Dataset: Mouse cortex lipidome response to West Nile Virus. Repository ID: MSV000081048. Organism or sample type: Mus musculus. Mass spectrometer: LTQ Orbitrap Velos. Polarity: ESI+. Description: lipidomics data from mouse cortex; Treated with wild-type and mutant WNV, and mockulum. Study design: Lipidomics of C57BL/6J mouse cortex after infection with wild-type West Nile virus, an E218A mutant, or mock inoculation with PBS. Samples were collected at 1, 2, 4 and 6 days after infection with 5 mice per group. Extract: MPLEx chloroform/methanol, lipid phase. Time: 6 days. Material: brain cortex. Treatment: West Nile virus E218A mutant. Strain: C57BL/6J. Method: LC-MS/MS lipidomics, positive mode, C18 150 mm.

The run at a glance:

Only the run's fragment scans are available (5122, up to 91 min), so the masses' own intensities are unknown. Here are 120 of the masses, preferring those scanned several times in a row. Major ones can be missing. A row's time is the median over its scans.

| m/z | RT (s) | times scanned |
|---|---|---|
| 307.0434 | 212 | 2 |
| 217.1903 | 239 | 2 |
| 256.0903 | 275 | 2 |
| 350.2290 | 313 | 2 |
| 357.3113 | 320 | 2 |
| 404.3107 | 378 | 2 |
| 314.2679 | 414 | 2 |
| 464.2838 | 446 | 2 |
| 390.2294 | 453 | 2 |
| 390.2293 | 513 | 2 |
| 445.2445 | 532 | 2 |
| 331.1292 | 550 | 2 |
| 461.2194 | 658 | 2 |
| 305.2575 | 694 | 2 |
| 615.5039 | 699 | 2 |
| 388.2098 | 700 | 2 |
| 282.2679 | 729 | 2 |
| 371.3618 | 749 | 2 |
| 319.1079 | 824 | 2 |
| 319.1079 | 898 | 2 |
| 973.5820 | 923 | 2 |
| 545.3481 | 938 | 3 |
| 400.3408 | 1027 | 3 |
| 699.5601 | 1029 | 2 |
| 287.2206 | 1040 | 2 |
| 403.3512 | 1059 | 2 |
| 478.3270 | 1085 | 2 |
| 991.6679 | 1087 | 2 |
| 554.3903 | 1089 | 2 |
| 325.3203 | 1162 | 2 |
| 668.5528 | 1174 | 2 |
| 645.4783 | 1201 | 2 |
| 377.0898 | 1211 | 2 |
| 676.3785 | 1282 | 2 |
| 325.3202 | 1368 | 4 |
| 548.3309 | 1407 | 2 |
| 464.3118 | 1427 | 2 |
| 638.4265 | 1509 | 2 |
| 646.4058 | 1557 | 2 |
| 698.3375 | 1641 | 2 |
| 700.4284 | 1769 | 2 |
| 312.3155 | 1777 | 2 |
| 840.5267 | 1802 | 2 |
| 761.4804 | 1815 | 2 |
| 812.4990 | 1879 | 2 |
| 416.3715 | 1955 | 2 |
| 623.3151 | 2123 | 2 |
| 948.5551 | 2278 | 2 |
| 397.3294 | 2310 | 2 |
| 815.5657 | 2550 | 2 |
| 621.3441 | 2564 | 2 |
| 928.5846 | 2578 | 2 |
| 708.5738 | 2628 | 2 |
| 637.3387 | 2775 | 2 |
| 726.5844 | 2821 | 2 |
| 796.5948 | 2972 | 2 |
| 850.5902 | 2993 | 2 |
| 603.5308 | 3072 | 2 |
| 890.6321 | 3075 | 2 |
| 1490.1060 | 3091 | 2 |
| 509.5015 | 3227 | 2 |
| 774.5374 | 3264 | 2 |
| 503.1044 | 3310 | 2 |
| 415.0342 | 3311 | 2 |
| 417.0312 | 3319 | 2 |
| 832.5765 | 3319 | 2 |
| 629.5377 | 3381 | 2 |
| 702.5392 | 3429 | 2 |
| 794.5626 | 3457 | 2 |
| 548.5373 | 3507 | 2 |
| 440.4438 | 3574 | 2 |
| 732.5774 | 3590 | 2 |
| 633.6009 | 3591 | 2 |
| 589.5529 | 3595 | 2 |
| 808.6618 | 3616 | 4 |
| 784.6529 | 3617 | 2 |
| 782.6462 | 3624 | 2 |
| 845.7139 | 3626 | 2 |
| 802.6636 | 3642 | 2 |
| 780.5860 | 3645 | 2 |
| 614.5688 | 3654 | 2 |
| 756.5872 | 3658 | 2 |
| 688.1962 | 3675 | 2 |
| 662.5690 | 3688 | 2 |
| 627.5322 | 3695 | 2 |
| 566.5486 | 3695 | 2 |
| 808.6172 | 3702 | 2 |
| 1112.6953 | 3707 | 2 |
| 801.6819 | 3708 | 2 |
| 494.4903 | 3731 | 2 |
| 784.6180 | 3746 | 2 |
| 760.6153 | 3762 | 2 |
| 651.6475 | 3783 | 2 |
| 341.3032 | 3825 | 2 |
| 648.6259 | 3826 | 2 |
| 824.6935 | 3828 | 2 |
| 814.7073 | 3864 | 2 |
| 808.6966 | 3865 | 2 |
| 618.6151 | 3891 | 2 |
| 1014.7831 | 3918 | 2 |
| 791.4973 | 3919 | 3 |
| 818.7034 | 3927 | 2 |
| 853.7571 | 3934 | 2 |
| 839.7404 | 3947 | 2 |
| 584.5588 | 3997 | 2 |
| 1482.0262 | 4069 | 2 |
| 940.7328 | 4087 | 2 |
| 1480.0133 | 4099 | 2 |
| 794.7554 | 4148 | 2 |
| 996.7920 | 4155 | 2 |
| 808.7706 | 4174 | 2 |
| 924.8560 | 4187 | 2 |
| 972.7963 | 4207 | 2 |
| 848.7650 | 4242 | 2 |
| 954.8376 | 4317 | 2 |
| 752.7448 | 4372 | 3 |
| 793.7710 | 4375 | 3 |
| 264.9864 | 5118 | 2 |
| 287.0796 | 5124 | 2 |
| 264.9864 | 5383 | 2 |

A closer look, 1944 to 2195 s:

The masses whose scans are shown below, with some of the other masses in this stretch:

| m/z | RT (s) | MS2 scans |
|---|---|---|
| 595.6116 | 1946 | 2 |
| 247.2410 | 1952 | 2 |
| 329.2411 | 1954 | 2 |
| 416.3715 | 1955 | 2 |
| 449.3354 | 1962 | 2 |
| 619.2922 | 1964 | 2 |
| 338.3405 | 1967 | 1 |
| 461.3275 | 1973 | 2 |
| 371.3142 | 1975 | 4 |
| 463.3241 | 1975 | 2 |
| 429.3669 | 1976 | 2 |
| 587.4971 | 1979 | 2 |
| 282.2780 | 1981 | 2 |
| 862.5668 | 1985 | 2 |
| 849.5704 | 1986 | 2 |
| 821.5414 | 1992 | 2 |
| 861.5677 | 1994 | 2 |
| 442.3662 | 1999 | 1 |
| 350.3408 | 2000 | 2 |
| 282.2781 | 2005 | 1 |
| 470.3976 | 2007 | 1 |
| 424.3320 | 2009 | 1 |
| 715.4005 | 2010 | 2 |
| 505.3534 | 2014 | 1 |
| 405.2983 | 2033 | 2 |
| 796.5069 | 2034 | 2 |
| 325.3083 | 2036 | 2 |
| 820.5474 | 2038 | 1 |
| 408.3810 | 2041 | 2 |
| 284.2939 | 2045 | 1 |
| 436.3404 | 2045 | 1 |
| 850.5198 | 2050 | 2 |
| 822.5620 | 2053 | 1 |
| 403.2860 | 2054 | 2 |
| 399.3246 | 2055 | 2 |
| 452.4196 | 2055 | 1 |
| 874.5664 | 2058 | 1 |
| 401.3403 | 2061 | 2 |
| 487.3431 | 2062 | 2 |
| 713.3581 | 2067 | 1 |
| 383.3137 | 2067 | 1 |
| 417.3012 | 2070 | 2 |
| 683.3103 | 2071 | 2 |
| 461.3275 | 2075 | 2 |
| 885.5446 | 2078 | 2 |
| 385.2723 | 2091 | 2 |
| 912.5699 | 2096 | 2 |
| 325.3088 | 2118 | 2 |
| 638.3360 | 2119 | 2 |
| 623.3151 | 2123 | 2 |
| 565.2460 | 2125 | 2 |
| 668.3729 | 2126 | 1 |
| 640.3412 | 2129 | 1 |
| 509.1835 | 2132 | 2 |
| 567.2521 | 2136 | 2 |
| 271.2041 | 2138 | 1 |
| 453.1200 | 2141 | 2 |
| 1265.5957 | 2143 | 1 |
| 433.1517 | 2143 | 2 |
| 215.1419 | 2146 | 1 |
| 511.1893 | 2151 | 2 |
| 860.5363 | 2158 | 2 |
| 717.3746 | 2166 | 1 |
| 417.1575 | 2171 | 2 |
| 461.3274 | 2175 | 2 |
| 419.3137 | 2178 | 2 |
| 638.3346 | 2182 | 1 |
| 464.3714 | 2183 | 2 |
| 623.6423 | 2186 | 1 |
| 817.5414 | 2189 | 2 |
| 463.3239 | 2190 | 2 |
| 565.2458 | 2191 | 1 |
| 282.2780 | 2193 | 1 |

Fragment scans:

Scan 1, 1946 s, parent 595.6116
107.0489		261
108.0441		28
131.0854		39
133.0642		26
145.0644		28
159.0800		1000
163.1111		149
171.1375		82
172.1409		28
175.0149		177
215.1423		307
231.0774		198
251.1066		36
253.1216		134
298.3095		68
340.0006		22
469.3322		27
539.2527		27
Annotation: Fragment formulas: 298.3095 C19H40NO+, 171.1375 C10H19O2+, 163.1111 C11H15O+, 107.0489 C7H7O+. Tentative composition C38H79N2O2+.

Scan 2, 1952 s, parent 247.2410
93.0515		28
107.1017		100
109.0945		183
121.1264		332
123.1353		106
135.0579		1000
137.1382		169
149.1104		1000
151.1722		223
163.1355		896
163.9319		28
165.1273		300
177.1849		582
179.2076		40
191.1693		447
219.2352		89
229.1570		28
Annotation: Ion formula C18H31+; adduct and structure open. This scan alone may not settle the call. Some main peaks are unassigned, so the spectrum may be mixed.

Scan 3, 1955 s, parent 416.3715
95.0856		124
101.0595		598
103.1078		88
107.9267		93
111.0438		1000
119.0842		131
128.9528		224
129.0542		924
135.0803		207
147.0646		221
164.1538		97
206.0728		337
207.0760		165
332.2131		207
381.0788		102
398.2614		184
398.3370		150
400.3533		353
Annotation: Assigned product ions: 147.0646 C6H11O4+, 135.0803 C9H11O+, 129.0542 C6H9O3+, 111.0438 C6H7O2+, 101.0595 C5H9O2+, 95.0856 C7H11+. Likely formula C24H46O4 ([M+NH4]+, ion C24H50NO4+).
Ranked candidates for C24H46O4 [M+NH4]+:
6-octadecoxy-6-oxohexanoic acid, CCCCCCCCCCCCCCCCCCOC(=O)CCCCC(=O)O: 0.07
6-(16-methylheptadecoxy)-6-oxohexanoic acid, CC(C)CCCCCCCCCCCCCCCOC(=O)CCCCC(=O)O: 0.07
bis(7-methyloctyl) hexanedioate, CC(C)CCCCCCOC(=O)CCCCC(=O)OCCCCCCC(C)C: 0.06
other: 0.80

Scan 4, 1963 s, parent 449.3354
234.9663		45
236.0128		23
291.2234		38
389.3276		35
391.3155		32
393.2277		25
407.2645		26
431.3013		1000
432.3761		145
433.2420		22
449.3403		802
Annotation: Candidate ion formulas, none certain: C26H45N2O4+ 0.08.

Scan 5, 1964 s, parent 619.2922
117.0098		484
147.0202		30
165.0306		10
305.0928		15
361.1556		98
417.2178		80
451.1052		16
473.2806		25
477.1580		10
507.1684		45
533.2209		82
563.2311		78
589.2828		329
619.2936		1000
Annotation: Precursor loses CH2O to 589.2828, C4H8 to 563.2311. Candidate ion formulas, none certain: C33H49O7P2+ 0.24.

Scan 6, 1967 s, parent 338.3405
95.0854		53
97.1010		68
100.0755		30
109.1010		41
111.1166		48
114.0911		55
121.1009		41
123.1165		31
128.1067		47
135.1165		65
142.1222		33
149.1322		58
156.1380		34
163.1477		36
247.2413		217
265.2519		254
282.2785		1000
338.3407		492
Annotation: Precursor loses C4H8 to 282.2785. Likely formula C22H43NO ([M+H]+, ion C22H44NO+).
Ranked candidates for C22H43NO [M+H]+:
N-tert-butyloctadec-9-enamide, CCCCCCCCC=CCCCCCCCC(=O)NC(C)(C)C: 0.12
other: 0.88

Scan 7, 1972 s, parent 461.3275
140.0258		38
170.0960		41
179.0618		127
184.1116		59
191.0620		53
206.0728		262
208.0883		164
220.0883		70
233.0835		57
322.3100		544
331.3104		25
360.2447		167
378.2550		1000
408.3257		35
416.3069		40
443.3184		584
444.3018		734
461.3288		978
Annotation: Precursor loses NH3 to 444.3018, H2O to 443.3184. Candidate ion formulas, none certain: C28H46ClN2O+ 0.58. The first would be C28H45ClN2O as [M+H]+. If C28H46ClN2O+: assigned ions: 444.3018 C28H43ClNO+, 443.3184 C28H44ClN2+, 378.2550 C23H37ClNO+, 360.2447 C23H35ClN+, 322.3100 C21H40NO+, 206.0728 C12H13ClN+.

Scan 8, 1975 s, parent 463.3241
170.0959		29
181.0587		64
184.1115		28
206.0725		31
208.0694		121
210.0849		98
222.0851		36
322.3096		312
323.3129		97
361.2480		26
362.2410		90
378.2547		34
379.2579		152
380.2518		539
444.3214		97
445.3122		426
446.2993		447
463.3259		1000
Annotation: Precursor loses NH3 to 446.2993. Fragments with one fitting formula: 170.0959 C12H12N+. Candidate ion formulas, none certain: C23H44N4NaO4+ 0.43.

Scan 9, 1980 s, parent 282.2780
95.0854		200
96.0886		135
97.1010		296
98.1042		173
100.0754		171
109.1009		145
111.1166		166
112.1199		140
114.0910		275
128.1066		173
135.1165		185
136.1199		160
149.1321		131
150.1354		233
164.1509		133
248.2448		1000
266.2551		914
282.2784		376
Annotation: Fragments: 114.0910 C6H12NO+, 97.1010 C7H13+, 95.0854 C7H11+. Ion formula C18H36NO+; adduct and structure open. Some main peaks are unassigned, so the spectrum may be mixed.

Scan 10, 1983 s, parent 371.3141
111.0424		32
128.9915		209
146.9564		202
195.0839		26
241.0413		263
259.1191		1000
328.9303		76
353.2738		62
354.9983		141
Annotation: Ion formula C22H43O4+; adduct and structure open. This scan alone may not settle the call. Some main peaks are unassigned, so the spectrum may be mixed.

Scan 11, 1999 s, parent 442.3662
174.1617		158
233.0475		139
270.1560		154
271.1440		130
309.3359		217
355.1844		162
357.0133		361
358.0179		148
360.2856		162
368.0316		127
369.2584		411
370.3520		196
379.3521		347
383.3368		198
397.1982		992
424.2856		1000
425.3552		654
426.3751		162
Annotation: Tentative composition C29H48NO2+. This scan alone may not settle the call. Some main peaks are unassigned, so the spectrum may be mixed.

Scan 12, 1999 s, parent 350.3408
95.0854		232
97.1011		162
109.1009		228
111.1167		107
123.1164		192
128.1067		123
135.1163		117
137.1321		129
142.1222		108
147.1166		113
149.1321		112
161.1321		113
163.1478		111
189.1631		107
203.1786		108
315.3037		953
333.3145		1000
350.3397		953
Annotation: Precursor loses NH3 to 333.3145, H2O + NH3 to 315.3037. Fragment formulas: 333.3145 C23H41O+, 315.3037 C23H39+. A weak lead: FA 23:2 amide, C23H43NO, [M+H]+.

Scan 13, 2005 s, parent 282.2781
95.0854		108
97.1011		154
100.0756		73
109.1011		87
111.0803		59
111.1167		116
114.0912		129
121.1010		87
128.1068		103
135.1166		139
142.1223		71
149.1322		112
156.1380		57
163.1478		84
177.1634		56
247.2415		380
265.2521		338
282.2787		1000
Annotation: Precursor loses NH3 to 265.2521, H2O + NH3 to 247.2415. Assigned ions: 265.2521 C18H33O+, 247.2415 C18H31+, 135.1166 C10H15+, 97.1011 C7H13+. A weak lead: FA 18:1 amide, C18H35NO, [M+H]+.

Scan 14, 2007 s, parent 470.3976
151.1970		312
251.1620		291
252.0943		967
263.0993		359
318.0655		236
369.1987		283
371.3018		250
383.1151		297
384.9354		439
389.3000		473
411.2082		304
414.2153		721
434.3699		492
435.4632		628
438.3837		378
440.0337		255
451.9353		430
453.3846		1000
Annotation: Tentative composition C31H52NO2+. This scan alone may not settle the call.

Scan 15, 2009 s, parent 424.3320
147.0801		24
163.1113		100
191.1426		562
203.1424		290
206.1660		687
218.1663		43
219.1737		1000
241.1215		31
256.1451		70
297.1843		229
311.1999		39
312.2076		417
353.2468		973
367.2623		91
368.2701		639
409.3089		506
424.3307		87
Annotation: Precursor loses C4H8 to 368.2701. Fragments with one fitting formula: 163.1113 C11H15O+. Candidate ion formulas, none certain: C25H47NO2P+ 0.15; C27H42N3O+ 0.14.

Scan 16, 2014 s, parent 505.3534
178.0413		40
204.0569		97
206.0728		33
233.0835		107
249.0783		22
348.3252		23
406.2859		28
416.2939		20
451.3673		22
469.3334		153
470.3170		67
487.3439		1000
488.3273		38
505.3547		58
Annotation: Precursor loses H2O to 487.3439, 2 H2O to 469.3334. Tentative composition C30H50ClN2O2+. Another ion of the same compound would help confirm this.

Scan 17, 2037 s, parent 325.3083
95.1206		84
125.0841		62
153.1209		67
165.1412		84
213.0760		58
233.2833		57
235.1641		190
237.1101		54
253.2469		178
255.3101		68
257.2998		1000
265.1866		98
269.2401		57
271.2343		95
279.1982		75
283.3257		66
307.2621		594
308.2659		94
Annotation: Tentative composition C21H41O2+. This scan alone may not settle the call. Some main peaks are unassigned, so the spectrum may be mixed.

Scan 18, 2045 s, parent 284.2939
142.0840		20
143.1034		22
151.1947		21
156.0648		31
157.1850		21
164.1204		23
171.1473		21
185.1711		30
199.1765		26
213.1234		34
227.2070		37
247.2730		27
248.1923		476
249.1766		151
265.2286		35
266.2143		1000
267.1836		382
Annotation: Tentative composition C18H38NO+. Some main peaks are unassigned, so the spectrum may be mixed.

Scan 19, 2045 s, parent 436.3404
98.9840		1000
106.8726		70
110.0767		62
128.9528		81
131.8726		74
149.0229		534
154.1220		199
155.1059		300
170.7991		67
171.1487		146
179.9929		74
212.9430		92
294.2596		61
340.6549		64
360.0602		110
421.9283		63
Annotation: Tentative composition C26H46NO4+. This scan alone may not settle the call.

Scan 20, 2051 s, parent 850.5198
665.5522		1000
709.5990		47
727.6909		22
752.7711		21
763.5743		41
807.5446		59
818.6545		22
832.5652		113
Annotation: Ion formula C46H77NO11P+; adduct and structure open. This scan alone may not settle the call.

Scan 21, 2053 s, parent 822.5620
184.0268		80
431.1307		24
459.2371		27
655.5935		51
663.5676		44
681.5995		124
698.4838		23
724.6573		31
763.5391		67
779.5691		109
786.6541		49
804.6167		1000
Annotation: Tentative composition C46H81NO9P+. This scan alone may not settle the call. Some main peaks are unassigned, so the spectrum may be mixed.

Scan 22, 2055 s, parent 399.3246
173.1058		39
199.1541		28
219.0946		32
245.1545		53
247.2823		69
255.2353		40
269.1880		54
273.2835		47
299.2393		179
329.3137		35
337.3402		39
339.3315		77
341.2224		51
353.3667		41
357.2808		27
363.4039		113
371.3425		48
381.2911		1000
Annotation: Tentative composition C27H43O2+. This scan alone may not settle the call. Some main peaks are unassigned, so the spectrum may be mixed.

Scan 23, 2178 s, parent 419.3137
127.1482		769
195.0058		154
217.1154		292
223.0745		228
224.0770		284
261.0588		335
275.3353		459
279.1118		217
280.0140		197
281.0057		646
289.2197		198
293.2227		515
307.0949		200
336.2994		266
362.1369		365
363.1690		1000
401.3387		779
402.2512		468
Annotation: Tentative composition C26H43O4+. Some main peaks are unassigned, so the spectrum may be mixed.

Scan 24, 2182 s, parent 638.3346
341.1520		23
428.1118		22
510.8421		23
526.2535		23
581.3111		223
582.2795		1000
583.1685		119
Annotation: Tentative composition C33H54NO7P2+. Another ion of the same compound would help confirm this.

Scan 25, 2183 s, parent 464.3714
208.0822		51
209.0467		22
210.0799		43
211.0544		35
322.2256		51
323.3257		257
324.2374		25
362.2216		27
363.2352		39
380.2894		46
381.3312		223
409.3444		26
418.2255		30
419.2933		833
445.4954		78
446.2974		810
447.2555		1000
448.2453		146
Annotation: Tentative composition C28H50NO4+. This scan alone may not settle the call. Some main peaks are unassigned, so the spectrum may be mixed.

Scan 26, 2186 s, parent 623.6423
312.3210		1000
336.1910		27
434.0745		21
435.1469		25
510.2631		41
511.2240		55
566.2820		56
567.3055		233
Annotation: Tentative composition C40H83N2O2+. This scan alone may not settle the call. Some main peaks are unassigned, so the spectrum may be mixed.

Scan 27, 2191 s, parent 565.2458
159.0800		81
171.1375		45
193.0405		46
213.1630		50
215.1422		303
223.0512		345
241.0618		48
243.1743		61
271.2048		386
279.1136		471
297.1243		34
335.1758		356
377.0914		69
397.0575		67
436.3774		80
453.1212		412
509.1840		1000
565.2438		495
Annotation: Precursor loses C4H8 to 509.1840. Assigned ions: 509.1840 C25H35O7P2+, 453.1212 C21H27O7P2+, 279.1136 C15H20O3P+, 271.2048 C19H27O+. Tentative composition C29H43O7P2+.

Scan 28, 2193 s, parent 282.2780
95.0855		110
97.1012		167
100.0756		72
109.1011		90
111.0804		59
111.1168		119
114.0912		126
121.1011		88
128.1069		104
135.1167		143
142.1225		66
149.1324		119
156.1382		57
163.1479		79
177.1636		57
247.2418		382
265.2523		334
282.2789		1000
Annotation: Precursor loses NH3 to 265.2523, H2O + NH3 to 247.2418. Peaks explained: 265.2523 C18H33O+, 247.2418 C18H31+, 135.1167 C10H15+, 97.1012 C7H13+. A weak lead: FA 18:1 amide, C18H35NO, [M+H]+.

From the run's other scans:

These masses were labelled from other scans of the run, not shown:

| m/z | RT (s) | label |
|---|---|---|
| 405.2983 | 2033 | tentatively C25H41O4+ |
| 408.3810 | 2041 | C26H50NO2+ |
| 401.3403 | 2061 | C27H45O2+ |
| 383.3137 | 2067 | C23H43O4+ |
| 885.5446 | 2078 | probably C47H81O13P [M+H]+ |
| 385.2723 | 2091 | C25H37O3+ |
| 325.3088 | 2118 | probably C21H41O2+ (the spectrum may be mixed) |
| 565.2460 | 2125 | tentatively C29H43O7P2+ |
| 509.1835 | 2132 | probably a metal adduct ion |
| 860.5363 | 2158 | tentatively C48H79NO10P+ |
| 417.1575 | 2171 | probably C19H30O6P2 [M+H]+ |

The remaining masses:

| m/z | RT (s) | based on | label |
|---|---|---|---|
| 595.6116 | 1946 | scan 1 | tentatively C38H79N2O2+ |
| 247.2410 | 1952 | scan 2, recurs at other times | probably C18H31+ (the spectrum may be mixed) (perhaps background, or a peak's tail) |
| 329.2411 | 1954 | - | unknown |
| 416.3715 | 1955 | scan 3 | probably C24H46O4 [M+NH4]+ |
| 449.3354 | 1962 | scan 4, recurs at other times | unknown (perhaps background, or a peak's tail) |
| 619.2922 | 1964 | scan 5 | unknown |
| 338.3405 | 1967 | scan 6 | probably C22H43NO [M+H]+ |
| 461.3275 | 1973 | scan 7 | unknown |
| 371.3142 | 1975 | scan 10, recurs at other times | probably C22H43O4+ (the spectrum may be mixed) (perhaps background, or a peak's tail) |
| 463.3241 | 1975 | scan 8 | unknown |
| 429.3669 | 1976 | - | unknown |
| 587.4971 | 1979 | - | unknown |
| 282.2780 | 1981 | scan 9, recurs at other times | probably C18H36NO+ (the spectrum may be mixed) (perhaps background, or a peak's tail) |
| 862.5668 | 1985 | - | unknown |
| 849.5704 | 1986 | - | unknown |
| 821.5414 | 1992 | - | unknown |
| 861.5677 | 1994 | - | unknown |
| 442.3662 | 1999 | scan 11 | tentatively C29H48NO2+ (the spectrum may be mixed) |
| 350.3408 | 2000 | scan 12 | tentatively FA 23:2 amide, C23H43NO [M+H]+, usually a lab contaminant |
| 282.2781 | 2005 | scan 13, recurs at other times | tentatively FA 18:1 amide, C18H35NO [M+H]+, usually a lab contaminant (perhaps background, or a peak's tail) |
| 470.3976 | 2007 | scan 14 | tentatively C31H52NO2+ |
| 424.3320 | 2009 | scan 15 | unknown |
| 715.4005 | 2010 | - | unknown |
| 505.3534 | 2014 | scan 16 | tentatively C30H50ClN2O2+ |
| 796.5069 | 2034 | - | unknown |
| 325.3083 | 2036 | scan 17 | tentatively C21H41O2+ (the spectrum may be mixed) |
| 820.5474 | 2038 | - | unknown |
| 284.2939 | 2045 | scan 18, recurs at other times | tentatively C18H38NO+ (the spectrum may be mixed) (perhaps background, or a peak's tail) |
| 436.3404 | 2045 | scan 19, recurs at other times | tentatively C26H46NO4+ (perhaps background, or a peak's tail) |
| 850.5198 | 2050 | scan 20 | probably C46H77NO11P+ |
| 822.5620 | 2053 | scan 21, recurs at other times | tentatively C46H81NO9P+ (the spectrum may be mixed) (perhaps background, or a peak's tail) |
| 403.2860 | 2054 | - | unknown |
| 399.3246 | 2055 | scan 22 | tentatively C27H43O2+ (the spectrum may be mixed) |
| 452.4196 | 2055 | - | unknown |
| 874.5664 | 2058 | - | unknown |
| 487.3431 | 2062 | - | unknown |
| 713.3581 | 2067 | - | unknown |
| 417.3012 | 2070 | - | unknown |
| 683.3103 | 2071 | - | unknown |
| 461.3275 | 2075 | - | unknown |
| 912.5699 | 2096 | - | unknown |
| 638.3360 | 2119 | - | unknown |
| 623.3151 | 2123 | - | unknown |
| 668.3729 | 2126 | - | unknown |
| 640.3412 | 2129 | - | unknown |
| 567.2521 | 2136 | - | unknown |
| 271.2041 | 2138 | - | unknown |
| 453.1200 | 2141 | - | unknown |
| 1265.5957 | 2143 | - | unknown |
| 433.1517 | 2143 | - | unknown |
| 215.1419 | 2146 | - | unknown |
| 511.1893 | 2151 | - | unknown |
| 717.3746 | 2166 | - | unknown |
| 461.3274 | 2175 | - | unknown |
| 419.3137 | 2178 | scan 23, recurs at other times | tentatively C26H43O4+ (the spectrum may be mixed) (perhaps background, or a peak's tail) |
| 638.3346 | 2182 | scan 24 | tentatively C33H54NO7P2+ |
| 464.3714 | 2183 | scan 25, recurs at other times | tentatively C28H50NO4+ (the spectrum may be mixed) (perhaps background, or a peak's tail) |
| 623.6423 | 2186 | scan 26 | tentatively C40H83N2O2+ (the spectrum may be mixed) |
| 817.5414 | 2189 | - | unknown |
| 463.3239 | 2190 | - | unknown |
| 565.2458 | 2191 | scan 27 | tentatively C29H43O7P2+ |
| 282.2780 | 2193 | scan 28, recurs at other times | tentatively FA 18:1 amide, C18H35NO [M+H]+, usually a lab contaminant (perhaps background, or a peak's tail) |